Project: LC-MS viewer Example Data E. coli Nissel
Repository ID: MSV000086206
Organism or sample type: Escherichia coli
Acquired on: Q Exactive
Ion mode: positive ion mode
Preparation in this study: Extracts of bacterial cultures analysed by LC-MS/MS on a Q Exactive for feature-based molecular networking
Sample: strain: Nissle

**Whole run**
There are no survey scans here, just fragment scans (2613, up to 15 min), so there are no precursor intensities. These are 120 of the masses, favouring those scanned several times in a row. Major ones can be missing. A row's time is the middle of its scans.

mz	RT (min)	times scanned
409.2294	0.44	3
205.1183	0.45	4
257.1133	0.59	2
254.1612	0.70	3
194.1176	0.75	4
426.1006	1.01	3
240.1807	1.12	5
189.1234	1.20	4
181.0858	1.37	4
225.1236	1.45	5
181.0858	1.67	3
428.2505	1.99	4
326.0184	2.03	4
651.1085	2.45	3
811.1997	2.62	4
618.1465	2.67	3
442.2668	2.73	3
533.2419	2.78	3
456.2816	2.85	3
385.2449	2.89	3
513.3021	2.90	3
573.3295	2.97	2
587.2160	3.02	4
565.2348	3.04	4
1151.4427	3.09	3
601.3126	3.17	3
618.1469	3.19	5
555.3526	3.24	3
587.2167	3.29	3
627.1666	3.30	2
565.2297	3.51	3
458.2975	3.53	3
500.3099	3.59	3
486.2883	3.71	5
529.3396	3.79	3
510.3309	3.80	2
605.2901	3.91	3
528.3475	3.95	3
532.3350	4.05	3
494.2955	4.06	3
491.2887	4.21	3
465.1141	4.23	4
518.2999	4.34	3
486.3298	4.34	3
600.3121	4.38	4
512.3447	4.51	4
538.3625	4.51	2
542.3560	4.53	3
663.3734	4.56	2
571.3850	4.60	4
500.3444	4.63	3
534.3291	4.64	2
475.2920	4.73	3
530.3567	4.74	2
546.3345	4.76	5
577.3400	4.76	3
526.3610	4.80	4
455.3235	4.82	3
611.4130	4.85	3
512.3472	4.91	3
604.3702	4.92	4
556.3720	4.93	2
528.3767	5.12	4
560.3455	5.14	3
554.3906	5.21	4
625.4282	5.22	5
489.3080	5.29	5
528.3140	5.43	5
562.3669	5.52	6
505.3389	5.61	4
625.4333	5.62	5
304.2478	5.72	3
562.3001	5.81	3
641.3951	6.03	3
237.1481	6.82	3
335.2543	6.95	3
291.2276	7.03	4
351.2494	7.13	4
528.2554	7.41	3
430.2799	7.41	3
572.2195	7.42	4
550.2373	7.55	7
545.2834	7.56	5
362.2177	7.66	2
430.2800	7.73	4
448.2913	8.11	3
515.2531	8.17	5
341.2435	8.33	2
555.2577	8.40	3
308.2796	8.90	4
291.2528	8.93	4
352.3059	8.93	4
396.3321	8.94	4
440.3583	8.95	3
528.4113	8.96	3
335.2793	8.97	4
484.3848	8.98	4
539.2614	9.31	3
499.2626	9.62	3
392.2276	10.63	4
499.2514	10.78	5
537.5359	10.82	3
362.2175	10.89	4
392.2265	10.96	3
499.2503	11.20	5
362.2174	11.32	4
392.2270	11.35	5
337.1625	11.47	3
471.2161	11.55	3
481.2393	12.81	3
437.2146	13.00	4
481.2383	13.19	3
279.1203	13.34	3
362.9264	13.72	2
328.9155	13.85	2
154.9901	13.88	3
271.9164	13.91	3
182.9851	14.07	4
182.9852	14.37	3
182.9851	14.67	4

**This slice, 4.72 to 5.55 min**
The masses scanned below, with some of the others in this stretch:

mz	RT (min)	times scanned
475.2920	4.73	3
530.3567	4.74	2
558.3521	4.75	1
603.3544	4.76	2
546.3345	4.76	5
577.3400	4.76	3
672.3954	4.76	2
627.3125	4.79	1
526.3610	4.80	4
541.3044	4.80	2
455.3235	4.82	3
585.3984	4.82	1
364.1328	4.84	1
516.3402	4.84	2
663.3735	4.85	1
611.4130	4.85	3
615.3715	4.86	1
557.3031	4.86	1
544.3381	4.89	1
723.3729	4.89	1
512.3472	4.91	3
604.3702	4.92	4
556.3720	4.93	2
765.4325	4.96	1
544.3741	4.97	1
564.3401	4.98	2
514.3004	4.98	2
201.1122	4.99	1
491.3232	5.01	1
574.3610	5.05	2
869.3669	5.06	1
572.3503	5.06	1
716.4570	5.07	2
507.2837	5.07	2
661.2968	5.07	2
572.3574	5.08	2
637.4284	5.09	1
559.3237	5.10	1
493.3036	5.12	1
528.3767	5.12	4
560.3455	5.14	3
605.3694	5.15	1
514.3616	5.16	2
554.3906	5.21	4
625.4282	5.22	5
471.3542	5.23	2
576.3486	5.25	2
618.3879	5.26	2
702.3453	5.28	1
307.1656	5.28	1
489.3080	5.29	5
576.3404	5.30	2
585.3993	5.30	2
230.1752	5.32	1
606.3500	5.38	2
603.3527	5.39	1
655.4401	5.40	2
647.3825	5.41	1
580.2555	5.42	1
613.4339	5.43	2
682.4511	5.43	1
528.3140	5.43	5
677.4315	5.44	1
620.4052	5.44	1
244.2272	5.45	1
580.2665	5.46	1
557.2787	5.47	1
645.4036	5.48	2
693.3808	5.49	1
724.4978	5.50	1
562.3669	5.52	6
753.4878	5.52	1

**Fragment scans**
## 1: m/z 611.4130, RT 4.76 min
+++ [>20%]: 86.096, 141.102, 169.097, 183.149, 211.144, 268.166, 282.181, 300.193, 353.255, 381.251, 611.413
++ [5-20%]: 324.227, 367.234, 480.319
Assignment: C30H55N6O7+; most likely C30H54N6O7 as [M+H]+. No structure assigned.
Chance of each structure for C30H54N6O7 [M+H]+: CCC(CC)NC(=O)NC(C(=O)NC(CC(=O)N1CCCC1)C(=O)NC(CC(=O)O)C(=O)NC(C)C(C)(C)C)C(C)(C)C: 8%; CCC(C)C(N)C(=O)NC(C)C(=O)N1CCCC1C(=O)NC(C(=O)NC(C(=O)NC(C(=O)O)C(C)CC)C(C)C)C(C)C (in silico): 8%; CCC(C)C(N)C(=O)N1CCCC1C(=O)NC(C(=O)NCC(=O)NC(CC(C)C)C(=O)NC(C(=O)O)C(C)CC)C(C)C: 6%; something else: 78%
Peak formulas, by exact mass: 611.413 precursor; 381.251 C21H35NO5+•; 367.234 C18H31N4O4+; 353.255 C18H33N4O3+; 324.227 C17H30N3O3+; 300.193 C14H26N3O4+; 282.181 C14H24N3O3+; 268.166 C13H22N3O3+; 211.144 C11H19N2O2+; 183.149 C10H19N2O+; 169.097 C8H13N2O2+; 141.102 C7H13N2O+; 86.096 C5H12N+

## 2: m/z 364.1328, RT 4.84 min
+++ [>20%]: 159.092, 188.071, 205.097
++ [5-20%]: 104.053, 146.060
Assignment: Tentatively CSCCC(NC=O)C(=O)NC(Cc1c[nH]c2ccccc12)C(=O)O or a related isomer (C17H21N3O4S, [M+H]+). Likely class: Carboxylic acids and derivatives.
Peak formulas, by exact mass: 205.097 C11H13N2O2+; 188.071 C11H10NO2+; 159.092 C10H11N2+; 146.060 C9H8NO+; 104.053 C4H10NS+

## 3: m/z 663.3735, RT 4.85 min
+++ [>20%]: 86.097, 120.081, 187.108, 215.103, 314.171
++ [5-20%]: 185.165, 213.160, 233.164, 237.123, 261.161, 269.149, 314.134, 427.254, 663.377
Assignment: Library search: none. Formula: undetermined. Low-mass fragments fit 120.081 C8H10N+, 86.097 C5H12N+. Possible markers: 120.081 (phenylalanine immonium), 86.097 (leucine or isoleucine immonium).

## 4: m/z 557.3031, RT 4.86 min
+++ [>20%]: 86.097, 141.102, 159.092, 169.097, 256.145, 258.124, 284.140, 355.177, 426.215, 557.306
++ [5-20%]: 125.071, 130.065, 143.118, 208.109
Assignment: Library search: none. Formula: undetermined. Low-mass fragments fit 169.097 C8H13N2O2+, 159.092 C10H11N2+, 143.118 C7H15N2O+, 141.102 C7H13N2O+, 130.065 C9H8N+, 125.071 C6H9N2O+, 86.097 C5H12N+. Possible markers: 159.092 (tryptophan immonium), 130.065 (indole methylene), 86.097 (leucine or isoleucine immonium).

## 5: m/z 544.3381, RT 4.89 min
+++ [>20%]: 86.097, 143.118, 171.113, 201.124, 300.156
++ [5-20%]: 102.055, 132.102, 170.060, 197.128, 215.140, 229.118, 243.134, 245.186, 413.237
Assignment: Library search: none. Candidate ion formulas, none certain: C30H46N3O6+ 0.60. Under C30H46N3O6+: peaks explained: 300.156 C13H22N3O5+, 245.186 C12H25N2O3+, 243.134 C11H19N2O4+, 229.118 C10H17N2O4+, 215.140 C10H19N2O3+, 201.124 C9H17N2O3+, 197.128 C10H17N2O2+, 171.113 C8H15N2O2+, 170.060 C11H8NO+, 143.118 C7H15N2O+, 132.102 C6H14NO2+, 102.055 C4H8NO2+, 86.097 C5H12N+.

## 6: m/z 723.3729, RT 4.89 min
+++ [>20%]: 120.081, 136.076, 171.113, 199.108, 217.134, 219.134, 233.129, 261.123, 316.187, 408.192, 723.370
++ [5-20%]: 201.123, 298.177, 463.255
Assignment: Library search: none. Formula: undetermined. Low-mass fragments fit 171.113 C8H15N2O2+, 136.076 C8H10NO+, 120.081 C8H10N+. Possible markers: 136.076 (tyrosine immonium), 120.081 (phenylalanine immonium).

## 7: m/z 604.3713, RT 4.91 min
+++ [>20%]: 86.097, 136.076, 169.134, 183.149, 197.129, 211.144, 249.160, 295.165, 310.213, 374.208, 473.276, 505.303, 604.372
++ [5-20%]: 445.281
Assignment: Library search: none. Candidate ion formulas, none certain: C31H50N5O7+ 0.19. Low-mass fragments fit 169.134 C9H17N2O+, 136.076 C8H10NO+, 86.097 C5H12N+. Possible markers: 136.076 (tyrosine immonium), 86.097 (leucine or isoleucine immonium).

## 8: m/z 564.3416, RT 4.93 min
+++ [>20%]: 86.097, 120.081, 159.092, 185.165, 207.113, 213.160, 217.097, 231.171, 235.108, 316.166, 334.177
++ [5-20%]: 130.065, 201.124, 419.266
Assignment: Ion formula probably C28H46N5O7+. A better scan would help confirm this.
Peak formulas, by exact mass: 419.266 C22H35N4O4+; 334.177 C17H24N3O4+; 316.166 C17H22N3O3+; 235.108 C12H15N2O3+; 231.171 C11H23N2O3+; 217.097 C12H13N2O2+; 213.160 C11H21N2O2+; 207.113 C11H15N2O2+; 201.124 C9H17N2O3+; 185.165 C10H21N2O+; 159.092 C10H11N2+; 130.065 C9H8N+; 120.081 C8H10N+; 86.097 C5H12N+

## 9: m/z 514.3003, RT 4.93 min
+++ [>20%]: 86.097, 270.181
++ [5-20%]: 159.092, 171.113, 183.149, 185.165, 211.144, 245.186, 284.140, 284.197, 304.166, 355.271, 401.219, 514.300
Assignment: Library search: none. Formula: undetermined. Low-mass fragments fit 171.113 C8H15N2O2+, 159.092 C10H11N2+, 86.097 C5H12N+. Possible markers: 159.092 (tryptophan immonium), 86.097 (leucine or isoleucine immonium).

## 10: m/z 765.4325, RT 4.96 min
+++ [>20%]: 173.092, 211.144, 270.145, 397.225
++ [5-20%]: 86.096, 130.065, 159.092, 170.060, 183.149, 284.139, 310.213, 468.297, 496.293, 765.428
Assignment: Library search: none. Formula: undetermined. Low-mass fragments fit 173.092 C7H13N2O3+, 130.065 C9H8N+, 86.096 C5H12N+.

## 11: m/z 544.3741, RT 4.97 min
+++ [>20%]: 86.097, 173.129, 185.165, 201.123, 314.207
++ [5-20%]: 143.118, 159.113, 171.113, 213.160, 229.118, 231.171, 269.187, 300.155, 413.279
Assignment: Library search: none. Candidate ion formulas, none certain: C31H50N3O5+ 0.41. Low-mass fragments fit 173.129 C8H17N2O2+, 171.113 C8H15N2O2+, 159.113 C7H15N2O2+, 143.118 C7H15N2O+, 86.097 C5H12N+. Possible markers: 86.097 (leucine or isoleucine immonium).

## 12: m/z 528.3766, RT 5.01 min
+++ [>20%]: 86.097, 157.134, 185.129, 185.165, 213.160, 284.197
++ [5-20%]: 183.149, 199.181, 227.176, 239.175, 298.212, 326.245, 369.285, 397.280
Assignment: Tentatively CC(C)CC(N)C(=O)NC(C(=O)NC(C)C(=O)NC(CC(C)C)C(=O)NC(CC(C)C)C(=O)O)C(C)C or a related isomer (C26H49N5O6, [M+H]+).
Peak formulas, by exact mass: 397.280 C20H37N4O4+; 369.285 C19H37N4O3+; 298.212 C15H28N3O3+; 284.197 C14H26N3O3+; 239.175 C13H23N2O2+; 227.176 C12H23N2O2+; 213.160 C11H21N2O2+; 199.181 C11H23N2O+; 185.165 C10H21N2O+; 185.129 C9H17N2O2+; 183.149 C10H19N2O+; 157.134 C8H17N2O+; 86.097 C5H12N+

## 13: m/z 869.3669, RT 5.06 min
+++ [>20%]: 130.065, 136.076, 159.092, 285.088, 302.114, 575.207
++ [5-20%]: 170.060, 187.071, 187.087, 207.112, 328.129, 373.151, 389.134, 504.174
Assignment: C40H53N8O14+; most likely C40H52N8O14 as [M+H]+. No structure assigned. Likely class: Polypeptides.
Peak formulas, by exact mass: 389.134 C19H21N2O7+; 373.151 C18H21N4O5+; 328.129 C17H18N3O4+; 207.112 C11H15N2O2+; 187.087 C11H11N2O+; 187.071 C7H11N2O4+; 170.060 C11H8NO+; 159.092 C10H11N2+; 136.076 C8H10NO+; 130.065 C9H8N+

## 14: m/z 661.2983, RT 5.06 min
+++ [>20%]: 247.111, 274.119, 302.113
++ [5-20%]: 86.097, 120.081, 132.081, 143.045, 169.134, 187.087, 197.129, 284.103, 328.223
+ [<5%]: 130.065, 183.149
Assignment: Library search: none. Formula: undetermined. Low-mass fragments fit 169.134 C9H17N2O+, 143.045 C5H7N2O3+, 132.081 C9H10N+, 120.081 C8H10N+, 86.097 C5H12N+. Possible markers: 86.097 (leucine or isoleucine immonium).

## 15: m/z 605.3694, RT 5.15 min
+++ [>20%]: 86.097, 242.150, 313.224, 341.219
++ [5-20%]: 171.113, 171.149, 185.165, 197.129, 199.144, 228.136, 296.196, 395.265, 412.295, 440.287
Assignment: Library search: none. Formula: undetermined. Low-mass fragments fit 171.149 C9H19N2O+, 86.097 C5H12N+. Possible markers: 86.097 (leucine or isoleucine immonium).

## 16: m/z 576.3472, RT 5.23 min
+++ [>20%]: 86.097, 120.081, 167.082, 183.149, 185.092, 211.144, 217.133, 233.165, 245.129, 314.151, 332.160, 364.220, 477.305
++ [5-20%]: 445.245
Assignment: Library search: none. Candidate ion formulas, none certain: C31H50N3O5S+ 0.30. Low-mass fragments fit 167.082 C8H11N2O2+, 120.081 C8H10N+, 86.097 C5H12N+. Possible markers: 120.081 (phenylalanine immonium), 86.097 (leucine or isoleucine immonium).

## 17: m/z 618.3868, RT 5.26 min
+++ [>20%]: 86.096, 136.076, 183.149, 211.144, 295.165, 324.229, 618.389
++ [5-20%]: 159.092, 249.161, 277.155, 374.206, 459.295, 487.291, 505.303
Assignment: Tentatively CCC(C)C(N)C(=O)N1CCCC1C(=O)NC(Cc1ccc(O)cc1)C(=O)NC(C(=O)NC(CC(C)C)C(=O)O)C(C)CC or a related isomer (C32H51N5O7, [M+H]+). Likely class: Polypeptides.
Peak formulas, by exact mass: 618.389 precursor; 487.291 C26H39N4O5+; 459.295 C25H39N4O4+; 324.229 C17H30N3O3+; 295.165 C15H23N2O4+; 277.155 C15H21N2O3+; 249.161 C14H21N2O2+; 211.144 C11H19N2O2+; 183.149 C10H19N2O+; 159.092 C10H11N2+; 136.076 C8H10NO+; 86.096 C5H12N+

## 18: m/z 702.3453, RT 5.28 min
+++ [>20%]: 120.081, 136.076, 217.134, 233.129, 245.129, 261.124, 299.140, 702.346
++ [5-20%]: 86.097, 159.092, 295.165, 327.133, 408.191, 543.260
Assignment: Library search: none. Formula: undetermined. Low-mass fragments fit 159.092 C10H11N2+, 136.076 C8H10NO+, 120.081 C8H10N+, 86.097 C5H12N+. Possible markers: 136.076 (tyrosine immonium), 120.081 (phenylalanine immonium).

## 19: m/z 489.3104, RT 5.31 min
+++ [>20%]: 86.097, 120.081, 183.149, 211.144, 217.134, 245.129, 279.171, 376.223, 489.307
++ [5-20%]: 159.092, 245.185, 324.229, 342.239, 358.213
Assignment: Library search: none. Candidate ion formulas, none certain: C31H41N2O3+ 0.20. Low-mass fragments fit 159.092 C10H11N2+, 120.081 C8H10N+, 86.097 C5H12N+. Possible markers: 120.081 (phenylalanine immonium), 86.097 (leucine or isoleucine immonium).

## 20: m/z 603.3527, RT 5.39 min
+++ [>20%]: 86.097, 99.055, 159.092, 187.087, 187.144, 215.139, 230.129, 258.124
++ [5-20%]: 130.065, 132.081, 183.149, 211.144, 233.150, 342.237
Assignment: C30H47N6O7+; most likely C30H46N6O7 as [M+H]+. No structure assigned.
Peak formulas, by exact mass: 342.237 C15H30N6O3+•; 258.124 C14H16N3O2+; 230.129 C13H16N3O+; 215.139 C10H19N2O3+; 211.144 C11H19N2O2+; 187.144 C9H19N2O2+; 187.087 C11H11N2O+; 183.149 C10H19N2O+; 159.092 C10H11N2+; 132.081 C9H10N+; 130.065 C9H8N+; 99.055 C4H7N2O+; 86.097 C5H12N+

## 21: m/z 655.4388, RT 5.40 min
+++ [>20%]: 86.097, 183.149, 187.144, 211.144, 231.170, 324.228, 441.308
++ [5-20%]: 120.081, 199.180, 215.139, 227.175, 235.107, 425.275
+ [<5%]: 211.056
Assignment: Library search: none. Formula: undetermined. Low-mass fragments fit 120.081 C8H10N+, 86.097 C5H12N+. Possible markers: 86.097 (leucine or isoleucine immonium).

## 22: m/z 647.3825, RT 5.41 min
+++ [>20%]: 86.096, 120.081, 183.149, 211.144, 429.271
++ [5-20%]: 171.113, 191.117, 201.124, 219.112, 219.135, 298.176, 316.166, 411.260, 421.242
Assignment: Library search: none. Formula: undetermined. Low-mass fragments fit 171.113 C8H15N2O2+, 120.081 C8H10N+, 86.096 C5H12N+. Possible markers: 120.081 (phenylalanine immonium), 86.096 (leucine or isoleucine immonium).

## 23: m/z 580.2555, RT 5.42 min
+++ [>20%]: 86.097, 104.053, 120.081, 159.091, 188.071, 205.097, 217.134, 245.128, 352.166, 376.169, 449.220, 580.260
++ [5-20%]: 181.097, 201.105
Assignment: Ion formula probably C33H34N5O5+.
Peak formulas, by exact mass: 580.260 precursor; 376.169 C27H22NO+; 352.166 C20H22N3O3+; 245.128 C14H17N2O2+; 217.134 C13H17N2O+; 205.097 C11H13N2O2+; 188.071 C11H10NO2+; 181.097 C9H13N2O2+; 159.091 C10H11N2+; 120.081 C8H10N+; 86.097 C5H12N+

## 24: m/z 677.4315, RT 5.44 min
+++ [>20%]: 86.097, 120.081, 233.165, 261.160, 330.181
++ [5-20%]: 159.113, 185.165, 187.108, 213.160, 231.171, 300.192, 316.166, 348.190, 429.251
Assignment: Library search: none. Formula: undetermined. Low-mass fragments fit 159.113 C7H15N2O2+, 120.081 C8H10N+, 86.097 C5H12N+. Possible markers: 120.081 (phenylalanine immonium), 86.097 (leucine or isoleucine immonium).

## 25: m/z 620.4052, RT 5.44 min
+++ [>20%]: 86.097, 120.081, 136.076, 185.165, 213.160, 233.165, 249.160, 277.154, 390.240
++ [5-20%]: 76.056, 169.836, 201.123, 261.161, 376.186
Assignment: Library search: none. Candidate ion formulas, none certain: C37H54N3O5+ 0.08. Low-mass fragments fit 136.076 C8H10NO+, 120.081 C8H10N+, 86.097 C5H12N+. Possible markers: 136.076 (tyrosine immonium), 120.081 (phenylalanine immonium), 86.097 (leucine or isoleucine immonium).

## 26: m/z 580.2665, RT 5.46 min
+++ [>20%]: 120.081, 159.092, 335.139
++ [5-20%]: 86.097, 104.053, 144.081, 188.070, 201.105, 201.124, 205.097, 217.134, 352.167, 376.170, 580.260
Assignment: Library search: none. Candidate ion formulas, none certain: C32H42N3O3S2+ 0.23. Low-mass fragments fit 159.092 C10H11N2+, 144.081 C10H10N+, 120.081 C8H10N+, 86.097 C5H12N+. Possible markers: 159.092 (tryptophan immonium), 120.081 (phenylalanine immonium), 86.097 (leucine or isoleucine immonium).

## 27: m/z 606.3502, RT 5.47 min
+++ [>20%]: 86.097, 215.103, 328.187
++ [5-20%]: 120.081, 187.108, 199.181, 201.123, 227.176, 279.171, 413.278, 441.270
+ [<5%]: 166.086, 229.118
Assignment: C30H48N5O8+; most likely C30H47N5O8 as [M+H]+. No structure assigned. Likely class: Carboxylic acids and derivatives.
Peak formulas, by exact mass: 441.270 C21H37N4O6+; 328.187 C15H26N3O5+; 279.171 C15H23N2O3+; 229.118 C10H17N2O4+; 227.176 C12H23N2O2+; 215.103 C9H15N2O4+; 201.123 C9H17N2O3+; 199.181 C11H23N2O+; 187.108 C8H15N2O3+; 166.086 C9H12NO2+; 120.081 C8H10N+; 86.097 C5H12N+

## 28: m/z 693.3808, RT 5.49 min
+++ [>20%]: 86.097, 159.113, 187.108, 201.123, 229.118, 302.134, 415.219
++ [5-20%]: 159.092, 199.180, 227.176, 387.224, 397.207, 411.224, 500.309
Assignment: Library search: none. Formula: undetermined. Low-mass fragments fit 159.113 C7H15N2O2+, 86.097 C5H12N+. Possible markers: 86.097 (leucine or isoleucine immonium).

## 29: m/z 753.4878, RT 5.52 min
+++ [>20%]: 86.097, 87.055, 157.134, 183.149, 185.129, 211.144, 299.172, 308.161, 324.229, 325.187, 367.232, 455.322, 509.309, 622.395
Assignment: Ion formula probably C36H65N8O9+.
Peak formulas, by exact mass: 509.309 C24H41N6O6+; 367.232 C17H35O8+; 325.187 C15H25N4O4+; 324.229 C17H30N3O3+; 299.172 C13H23N4O4+; 211.144 C11H19N2O2+; 185.129 C9H17N2O2+; 183.149 C10H19N2O+; 157.134 C8H17N2O+; 87.055 C3H7N2O+; 86.097 C5H12N+

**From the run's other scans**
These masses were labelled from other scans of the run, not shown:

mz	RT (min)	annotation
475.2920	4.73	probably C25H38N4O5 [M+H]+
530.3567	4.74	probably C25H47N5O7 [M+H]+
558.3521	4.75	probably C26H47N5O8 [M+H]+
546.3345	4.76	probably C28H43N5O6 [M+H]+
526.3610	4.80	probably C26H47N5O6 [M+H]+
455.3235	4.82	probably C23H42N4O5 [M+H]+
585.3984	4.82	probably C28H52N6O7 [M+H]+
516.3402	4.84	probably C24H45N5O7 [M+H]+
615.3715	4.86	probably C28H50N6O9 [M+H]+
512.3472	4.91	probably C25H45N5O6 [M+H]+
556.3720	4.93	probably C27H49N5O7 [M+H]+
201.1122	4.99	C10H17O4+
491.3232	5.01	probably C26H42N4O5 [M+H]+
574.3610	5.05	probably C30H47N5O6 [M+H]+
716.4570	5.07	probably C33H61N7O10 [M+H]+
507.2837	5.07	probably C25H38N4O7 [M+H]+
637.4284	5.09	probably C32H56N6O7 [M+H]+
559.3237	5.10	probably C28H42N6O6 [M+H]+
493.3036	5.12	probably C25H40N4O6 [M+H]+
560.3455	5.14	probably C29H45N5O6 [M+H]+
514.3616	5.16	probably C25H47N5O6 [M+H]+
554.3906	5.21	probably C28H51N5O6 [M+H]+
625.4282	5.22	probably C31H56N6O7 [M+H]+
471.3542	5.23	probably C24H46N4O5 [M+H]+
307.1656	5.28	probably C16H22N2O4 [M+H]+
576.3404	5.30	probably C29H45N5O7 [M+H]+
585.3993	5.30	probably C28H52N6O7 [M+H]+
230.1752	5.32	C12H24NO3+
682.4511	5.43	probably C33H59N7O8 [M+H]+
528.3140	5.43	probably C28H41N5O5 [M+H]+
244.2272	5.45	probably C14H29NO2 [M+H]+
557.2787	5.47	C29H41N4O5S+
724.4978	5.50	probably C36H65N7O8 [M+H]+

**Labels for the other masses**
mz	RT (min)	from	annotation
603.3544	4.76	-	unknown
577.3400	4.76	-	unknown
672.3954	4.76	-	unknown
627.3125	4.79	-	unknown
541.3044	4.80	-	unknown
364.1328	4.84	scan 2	tentatively CSCCC(NC=O)C(=O)NC(Cc1c[nH]c2ccccc12)C(=O)O or an isomer, C17H21N3O4S [M+H]+
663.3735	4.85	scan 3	unknown
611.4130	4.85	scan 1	probably C30H54N6O7 [M+H]+
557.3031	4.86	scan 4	unknown
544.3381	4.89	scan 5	unknown
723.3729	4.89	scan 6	unknown
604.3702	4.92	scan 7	unknown
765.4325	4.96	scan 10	unknown
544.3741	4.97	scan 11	unknown
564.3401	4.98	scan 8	tentatively C28H46N5O7+
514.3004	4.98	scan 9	unknown
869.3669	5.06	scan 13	probably C40H52N8O14 [M+H]+
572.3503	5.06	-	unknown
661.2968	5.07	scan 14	unknown
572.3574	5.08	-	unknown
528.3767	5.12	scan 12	tentatively CC(C)CC(N)C(=O)NC(C(=O)NC(C)C(=O)NC(CC(C)C)C(=O)NC(CC(C)C)C(=O)O)C(C)C or an isomer, C26H49N5O6 [M+H]+
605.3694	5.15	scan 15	unknown
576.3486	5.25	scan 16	unknown
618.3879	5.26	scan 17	tentatively CCC(C)C(N)C(=O)N1CCCC1C(=O)NC(Cc1ccc(O)cc1)C(=O)NC(C(=O)NC(CC(C)C)C(=O)O)C(C)CC or an isomer, C32H51N5O7 [M+H]+
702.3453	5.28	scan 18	unknown
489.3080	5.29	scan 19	unknown
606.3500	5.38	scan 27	probably C30H47N5O8 [M+H]+
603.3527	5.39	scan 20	probably C30H46N6O7 [M+H]+
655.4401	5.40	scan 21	unknown
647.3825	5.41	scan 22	unknown
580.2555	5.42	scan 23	tentatively C33H34N5O5+
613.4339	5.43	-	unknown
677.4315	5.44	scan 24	unknown
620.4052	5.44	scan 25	unknown
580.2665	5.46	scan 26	unknown
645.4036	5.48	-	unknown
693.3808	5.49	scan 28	unknown
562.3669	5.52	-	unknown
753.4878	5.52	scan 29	tentatively C36H65N8O9+